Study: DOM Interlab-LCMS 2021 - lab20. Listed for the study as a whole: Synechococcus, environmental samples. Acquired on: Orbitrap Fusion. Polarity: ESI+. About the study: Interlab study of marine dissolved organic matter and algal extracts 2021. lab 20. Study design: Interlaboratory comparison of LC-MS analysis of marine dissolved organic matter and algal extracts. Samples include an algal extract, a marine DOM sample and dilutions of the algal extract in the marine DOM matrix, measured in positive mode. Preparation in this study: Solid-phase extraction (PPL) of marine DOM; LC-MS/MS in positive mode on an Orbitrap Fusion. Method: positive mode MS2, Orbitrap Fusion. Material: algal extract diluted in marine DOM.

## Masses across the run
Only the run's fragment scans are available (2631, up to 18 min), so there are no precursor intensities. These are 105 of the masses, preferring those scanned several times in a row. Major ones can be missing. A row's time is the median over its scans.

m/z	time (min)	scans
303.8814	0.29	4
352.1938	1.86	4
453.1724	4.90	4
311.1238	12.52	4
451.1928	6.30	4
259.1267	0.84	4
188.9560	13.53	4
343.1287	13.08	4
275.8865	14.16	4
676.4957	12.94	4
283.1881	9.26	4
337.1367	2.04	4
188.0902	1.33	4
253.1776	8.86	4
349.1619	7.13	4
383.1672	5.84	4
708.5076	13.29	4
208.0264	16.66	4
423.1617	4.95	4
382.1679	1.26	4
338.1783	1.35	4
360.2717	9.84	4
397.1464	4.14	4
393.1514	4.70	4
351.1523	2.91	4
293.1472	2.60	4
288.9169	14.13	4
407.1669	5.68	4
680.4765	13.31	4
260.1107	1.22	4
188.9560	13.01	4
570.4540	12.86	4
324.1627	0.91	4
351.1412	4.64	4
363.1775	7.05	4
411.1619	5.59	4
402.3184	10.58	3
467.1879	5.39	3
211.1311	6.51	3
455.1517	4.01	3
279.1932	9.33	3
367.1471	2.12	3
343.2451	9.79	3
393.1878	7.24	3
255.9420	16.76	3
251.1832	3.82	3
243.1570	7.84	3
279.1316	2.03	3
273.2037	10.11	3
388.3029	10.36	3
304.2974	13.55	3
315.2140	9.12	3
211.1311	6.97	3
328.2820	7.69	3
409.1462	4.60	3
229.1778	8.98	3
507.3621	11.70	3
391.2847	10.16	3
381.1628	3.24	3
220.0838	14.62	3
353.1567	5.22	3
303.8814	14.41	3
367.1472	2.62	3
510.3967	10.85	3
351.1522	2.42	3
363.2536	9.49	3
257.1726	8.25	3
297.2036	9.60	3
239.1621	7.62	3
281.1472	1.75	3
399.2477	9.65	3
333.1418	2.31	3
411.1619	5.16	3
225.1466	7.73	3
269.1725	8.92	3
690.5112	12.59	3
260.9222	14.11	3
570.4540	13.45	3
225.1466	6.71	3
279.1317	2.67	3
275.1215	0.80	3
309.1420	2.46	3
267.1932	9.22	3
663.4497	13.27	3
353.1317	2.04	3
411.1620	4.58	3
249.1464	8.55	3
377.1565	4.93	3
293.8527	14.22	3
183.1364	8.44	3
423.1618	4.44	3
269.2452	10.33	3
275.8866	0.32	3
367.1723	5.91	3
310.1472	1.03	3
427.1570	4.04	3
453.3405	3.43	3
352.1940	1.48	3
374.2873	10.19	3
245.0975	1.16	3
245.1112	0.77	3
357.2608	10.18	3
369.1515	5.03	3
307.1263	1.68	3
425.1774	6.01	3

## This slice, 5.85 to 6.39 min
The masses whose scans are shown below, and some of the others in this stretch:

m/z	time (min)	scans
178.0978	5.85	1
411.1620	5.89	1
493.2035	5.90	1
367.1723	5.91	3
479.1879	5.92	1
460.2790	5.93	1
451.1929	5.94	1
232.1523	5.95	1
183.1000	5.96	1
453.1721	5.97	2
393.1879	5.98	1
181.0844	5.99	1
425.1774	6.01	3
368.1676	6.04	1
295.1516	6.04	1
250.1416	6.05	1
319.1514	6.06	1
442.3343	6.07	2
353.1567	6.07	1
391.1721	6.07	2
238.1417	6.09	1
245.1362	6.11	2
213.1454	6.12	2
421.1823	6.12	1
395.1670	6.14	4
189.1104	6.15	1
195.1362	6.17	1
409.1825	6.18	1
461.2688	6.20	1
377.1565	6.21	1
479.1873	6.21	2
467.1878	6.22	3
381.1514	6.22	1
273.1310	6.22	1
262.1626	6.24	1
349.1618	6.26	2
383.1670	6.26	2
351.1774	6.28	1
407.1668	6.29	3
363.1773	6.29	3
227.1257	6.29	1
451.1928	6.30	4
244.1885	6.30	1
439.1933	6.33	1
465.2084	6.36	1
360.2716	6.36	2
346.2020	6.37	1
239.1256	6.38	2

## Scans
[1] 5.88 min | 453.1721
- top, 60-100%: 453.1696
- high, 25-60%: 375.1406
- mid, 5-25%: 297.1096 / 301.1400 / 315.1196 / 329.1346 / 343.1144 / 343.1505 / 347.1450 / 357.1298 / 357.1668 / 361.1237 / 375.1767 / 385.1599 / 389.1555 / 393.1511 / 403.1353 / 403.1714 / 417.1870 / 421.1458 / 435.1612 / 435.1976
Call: C22H29O10+; most likely C22H28O10 as [M+H]+. No structure assigned. Confidence 0.71.
Chance of each structure for C22H28O10 [M+H]+: 0.08 COC(=O)C12OCC34C(CC5C(C)=C(OC)C(=O)CC5(C)C3C(O)C1O)OC(=O)C(O)C24 (in silico); 0.03 CCOC(=O)C12OCC34C(CC5C(C)=C(O)C(=O)CC5(C)C3C(O)C1O)OC(=O)CC24O; 0.89 none of these

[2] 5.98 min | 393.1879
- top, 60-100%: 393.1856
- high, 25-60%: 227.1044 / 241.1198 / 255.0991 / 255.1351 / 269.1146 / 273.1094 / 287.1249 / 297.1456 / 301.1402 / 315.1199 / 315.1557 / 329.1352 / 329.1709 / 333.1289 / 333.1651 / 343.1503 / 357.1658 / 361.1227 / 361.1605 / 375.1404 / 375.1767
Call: Precursor loses H2O to 375.1767, CH4O to 361.1605, 2 H2O to 357.1658, CH2O2 + H2O to 329.1709. C21H29O7+; most likely C21H28O7 as [M+H]+. No structure assigned. Confidence 0.87.

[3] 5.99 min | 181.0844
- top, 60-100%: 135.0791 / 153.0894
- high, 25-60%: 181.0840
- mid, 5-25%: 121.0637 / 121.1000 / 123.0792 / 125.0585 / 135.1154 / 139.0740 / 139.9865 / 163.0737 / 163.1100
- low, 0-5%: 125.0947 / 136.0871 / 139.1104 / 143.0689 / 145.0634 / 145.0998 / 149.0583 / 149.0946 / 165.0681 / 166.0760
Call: The ion is C10H13O3+. Confidence 1.00.

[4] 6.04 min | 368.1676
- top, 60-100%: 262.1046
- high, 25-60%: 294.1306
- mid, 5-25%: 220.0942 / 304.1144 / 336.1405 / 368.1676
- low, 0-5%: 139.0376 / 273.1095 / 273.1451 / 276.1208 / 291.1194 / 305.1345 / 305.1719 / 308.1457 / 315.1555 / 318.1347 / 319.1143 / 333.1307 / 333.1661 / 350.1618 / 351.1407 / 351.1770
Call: The ion is C18H26NO7+. Confidence 1.00.

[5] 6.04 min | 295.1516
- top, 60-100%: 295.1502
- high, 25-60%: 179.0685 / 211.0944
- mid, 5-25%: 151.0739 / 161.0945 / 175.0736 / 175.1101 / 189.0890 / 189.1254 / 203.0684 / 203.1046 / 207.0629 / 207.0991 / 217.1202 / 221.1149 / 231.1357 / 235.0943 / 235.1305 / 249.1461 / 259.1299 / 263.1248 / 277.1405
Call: C16H23O5+; most likely C16H22O5 as [M+H]+. No structure assigned. Confidence 0.77.

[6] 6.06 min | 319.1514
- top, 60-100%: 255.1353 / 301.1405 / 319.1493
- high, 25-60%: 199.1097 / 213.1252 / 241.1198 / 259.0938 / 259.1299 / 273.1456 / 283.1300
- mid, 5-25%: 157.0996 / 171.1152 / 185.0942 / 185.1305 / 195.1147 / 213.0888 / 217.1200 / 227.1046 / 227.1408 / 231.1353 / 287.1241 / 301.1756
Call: The ion is C18H23O5+. Confidence 1.00.

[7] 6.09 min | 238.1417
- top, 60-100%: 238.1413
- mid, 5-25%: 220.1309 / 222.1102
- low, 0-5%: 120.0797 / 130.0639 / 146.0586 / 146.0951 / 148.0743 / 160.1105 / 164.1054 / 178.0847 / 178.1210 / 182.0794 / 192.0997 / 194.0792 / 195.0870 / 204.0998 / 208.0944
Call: C13H20NO3+; most likely C13H19NO3 as [M+H]+. No structure assigned. Confidence 0.88.

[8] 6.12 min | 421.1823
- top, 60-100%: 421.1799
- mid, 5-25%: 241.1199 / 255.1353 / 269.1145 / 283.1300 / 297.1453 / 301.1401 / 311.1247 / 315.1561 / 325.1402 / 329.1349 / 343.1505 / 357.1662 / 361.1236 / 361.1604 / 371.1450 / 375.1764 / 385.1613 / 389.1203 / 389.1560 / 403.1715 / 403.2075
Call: The ion is C22H29O8+. Confidence 1.00.

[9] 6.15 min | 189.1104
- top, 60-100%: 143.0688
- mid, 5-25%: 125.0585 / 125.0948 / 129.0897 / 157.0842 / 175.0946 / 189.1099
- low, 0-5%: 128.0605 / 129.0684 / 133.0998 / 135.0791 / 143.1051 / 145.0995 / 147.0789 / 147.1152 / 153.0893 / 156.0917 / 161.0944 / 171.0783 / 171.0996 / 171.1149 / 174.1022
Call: C9H17O4+; most likely C9H16O4 as [M+H]+. No structure assigned. Confidence 0.98.

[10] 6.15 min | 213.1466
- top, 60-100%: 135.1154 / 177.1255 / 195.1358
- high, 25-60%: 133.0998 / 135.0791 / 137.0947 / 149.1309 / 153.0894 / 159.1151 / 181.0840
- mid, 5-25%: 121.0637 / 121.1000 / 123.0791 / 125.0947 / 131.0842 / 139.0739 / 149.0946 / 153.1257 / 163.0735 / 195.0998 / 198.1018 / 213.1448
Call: The ion is C12H21O3+. Confidence 1.00.

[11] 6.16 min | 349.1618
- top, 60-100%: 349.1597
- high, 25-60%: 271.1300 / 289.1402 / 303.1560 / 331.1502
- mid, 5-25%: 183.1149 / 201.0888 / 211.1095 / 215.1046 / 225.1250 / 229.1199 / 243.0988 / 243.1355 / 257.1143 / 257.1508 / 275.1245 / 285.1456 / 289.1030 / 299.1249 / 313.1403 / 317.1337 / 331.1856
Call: The ion is C19H25O6+. Confidence 1.00.

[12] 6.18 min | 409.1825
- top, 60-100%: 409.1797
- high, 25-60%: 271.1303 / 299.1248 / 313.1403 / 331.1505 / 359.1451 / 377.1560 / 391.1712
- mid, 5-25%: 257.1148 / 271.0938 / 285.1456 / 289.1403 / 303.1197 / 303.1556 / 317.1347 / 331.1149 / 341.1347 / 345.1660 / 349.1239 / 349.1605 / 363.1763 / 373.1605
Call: C21H29O8+; most likely C21H28O8 as [M+H]+. No structure assigned. Confidence 0.96.

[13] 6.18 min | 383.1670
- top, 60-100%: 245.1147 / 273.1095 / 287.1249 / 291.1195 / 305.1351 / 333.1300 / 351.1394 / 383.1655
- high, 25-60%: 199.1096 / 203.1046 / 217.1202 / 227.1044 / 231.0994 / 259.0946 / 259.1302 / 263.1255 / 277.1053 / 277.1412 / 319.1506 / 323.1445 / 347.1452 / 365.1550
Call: C19H27O8+; most likely C19H26O8 as [M+H]+. No structure assigned. Confidence 0.96.

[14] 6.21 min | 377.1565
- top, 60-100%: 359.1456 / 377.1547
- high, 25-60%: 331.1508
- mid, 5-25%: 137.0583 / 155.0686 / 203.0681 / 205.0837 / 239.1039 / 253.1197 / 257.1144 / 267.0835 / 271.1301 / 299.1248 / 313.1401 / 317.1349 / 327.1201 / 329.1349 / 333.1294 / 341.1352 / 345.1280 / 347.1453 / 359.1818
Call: The ion is C20H25O7+. Confidence 1.00.

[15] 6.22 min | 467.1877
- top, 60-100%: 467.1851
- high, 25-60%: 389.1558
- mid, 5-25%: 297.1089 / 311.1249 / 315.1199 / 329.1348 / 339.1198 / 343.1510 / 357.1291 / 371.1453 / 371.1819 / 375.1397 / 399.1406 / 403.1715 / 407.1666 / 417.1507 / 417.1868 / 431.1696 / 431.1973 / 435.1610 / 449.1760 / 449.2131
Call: C23H31O10+; most likely C23H30O10 as [M+H]+. No structure assigned. Confidence 0.84.

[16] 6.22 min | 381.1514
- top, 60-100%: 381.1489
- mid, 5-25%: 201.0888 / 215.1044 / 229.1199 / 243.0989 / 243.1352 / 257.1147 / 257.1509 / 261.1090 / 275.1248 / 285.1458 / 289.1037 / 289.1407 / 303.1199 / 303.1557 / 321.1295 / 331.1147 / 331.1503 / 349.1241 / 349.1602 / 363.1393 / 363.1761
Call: C19H25O8+; most likely C19H24O8 as [M+H]+. No structure assigned. Confidence 0.92.

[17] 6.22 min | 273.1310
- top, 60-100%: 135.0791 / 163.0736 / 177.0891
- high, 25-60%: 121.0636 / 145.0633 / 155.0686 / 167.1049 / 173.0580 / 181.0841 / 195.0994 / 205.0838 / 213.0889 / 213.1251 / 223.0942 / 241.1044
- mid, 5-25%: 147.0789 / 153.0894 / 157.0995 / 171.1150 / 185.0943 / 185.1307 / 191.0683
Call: C13H21O6+; most likely C13H20O6 as [M+H]+. No structure assigned. Confidence 0.95.

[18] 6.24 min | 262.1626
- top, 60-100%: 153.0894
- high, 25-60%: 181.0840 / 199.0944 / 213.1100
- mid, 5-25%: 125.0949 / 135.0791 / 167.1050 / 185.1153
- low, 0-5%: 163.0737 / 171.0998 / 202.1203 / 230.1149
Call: The ion is C12H24NO5+. Confidence 1.00.

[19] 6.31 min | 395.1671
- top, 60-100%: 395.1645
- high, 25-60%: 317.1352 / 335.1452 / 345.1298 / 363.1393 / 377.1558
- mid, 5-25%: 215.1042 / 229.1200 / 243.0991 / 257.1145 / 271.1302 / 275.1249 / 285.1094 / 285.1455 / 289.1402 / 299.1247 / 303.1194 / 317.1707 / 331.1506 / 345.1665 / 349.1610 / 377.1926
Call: C20H27O8+; most likely C20H26O8 as [M+H]+. No structure assigned. Confidence 0.96.

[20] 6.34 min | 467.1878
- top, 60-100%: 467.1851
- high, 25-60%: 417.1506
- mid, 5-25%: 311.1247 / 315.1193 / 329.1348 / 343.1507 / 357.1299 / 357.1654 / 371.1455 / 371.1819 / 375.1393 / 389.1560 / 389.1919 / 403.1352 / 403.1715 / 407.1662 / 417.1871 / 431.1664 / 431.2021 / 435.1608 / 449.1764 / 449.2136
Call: C23H31O10+; most likely C23H30O10 as [M+H]+. No structure assigned. Confidence 0.86.

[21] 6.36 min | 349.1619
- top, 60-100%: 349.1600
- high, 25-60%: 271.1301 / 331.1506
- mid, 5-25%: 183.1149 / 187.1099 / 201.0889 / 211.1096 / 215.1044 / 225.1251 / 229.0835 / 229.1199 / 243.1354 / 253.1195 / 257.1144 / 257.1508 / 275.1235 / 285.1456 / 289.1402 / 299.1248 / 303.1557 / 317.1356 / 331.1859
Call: The ion is C19H25O6+. Confidence 1.00.

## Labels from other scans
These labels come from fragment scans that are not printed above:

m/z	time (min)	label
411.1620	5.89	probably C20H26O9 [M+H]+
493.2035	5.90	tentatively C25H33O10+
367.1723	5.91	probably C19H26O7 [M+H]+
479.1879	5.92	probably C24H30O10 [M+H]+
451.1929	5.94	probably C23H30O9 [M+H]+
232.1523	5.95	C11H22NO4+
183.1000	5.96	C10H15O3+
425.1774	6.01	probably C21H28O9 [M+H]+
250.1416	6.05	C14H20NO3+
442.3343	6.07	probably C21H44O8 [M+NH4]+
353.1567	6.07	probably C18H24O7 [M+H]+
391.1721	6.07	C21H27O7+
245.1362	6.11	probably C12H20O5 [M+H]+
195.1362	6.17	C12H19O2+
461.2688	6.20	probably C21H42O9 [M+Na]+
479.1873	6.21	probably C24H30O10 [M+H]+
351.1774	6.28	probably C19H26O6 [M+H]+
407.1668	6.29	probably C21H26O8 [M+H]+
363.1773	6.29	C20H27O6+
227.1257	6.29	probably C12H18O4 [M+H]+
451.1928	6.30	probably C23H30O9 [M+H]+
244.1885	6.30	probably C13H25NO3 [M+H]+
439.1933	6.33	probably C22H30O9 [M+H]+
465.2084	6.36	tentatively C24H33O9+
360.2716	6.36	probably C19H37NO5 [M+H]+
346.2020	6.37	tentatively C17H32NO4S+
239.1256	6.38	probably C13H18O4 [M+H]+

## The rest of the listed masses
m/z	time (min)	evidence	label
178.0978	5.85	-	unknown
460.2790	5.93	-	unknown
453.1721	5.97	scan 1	probably C22H28O10 [M+H]+
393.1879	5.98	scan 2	probably C21H28O7 [M+H]+
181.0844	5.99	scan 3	C10H13O3+
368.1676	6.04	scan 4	C18H26NO7+
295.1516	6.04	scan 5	probably C16H22O5 [M+H]+
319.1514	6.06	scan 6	C18H23O5+
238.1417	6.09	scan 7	probably C13H19NO3 [M+H]+
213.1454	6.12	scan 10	C12H21O3+
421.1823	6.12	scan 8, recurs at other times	C22H29O8+ (perhaps background, or a peak's tail)
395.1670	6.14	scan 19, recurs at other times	probably C20H26O8 [M+H]+ (perhaps background, or a peak's tail)
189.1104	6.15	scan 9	probably C9H16O4 [M+H]+
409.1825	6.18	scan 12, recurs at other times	probably C21H28O8 [M+H]+ (perhaps background, or a peak's tail)
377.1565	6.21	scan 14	C20H25O7+
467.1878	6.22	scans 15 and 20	probably C23H30O10 [M+H]+
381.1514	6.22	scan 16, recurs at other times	probably C19H24O8 [M+H]+ (perhaps background, or a peak's tail)
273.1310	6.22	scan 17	probably C13H20O6 [M+H]+
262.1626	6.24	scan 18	C12H24NO5+
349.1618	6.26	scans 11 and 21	C19H25O6+
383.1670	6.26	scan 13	probably C19H26O8 [M+H]+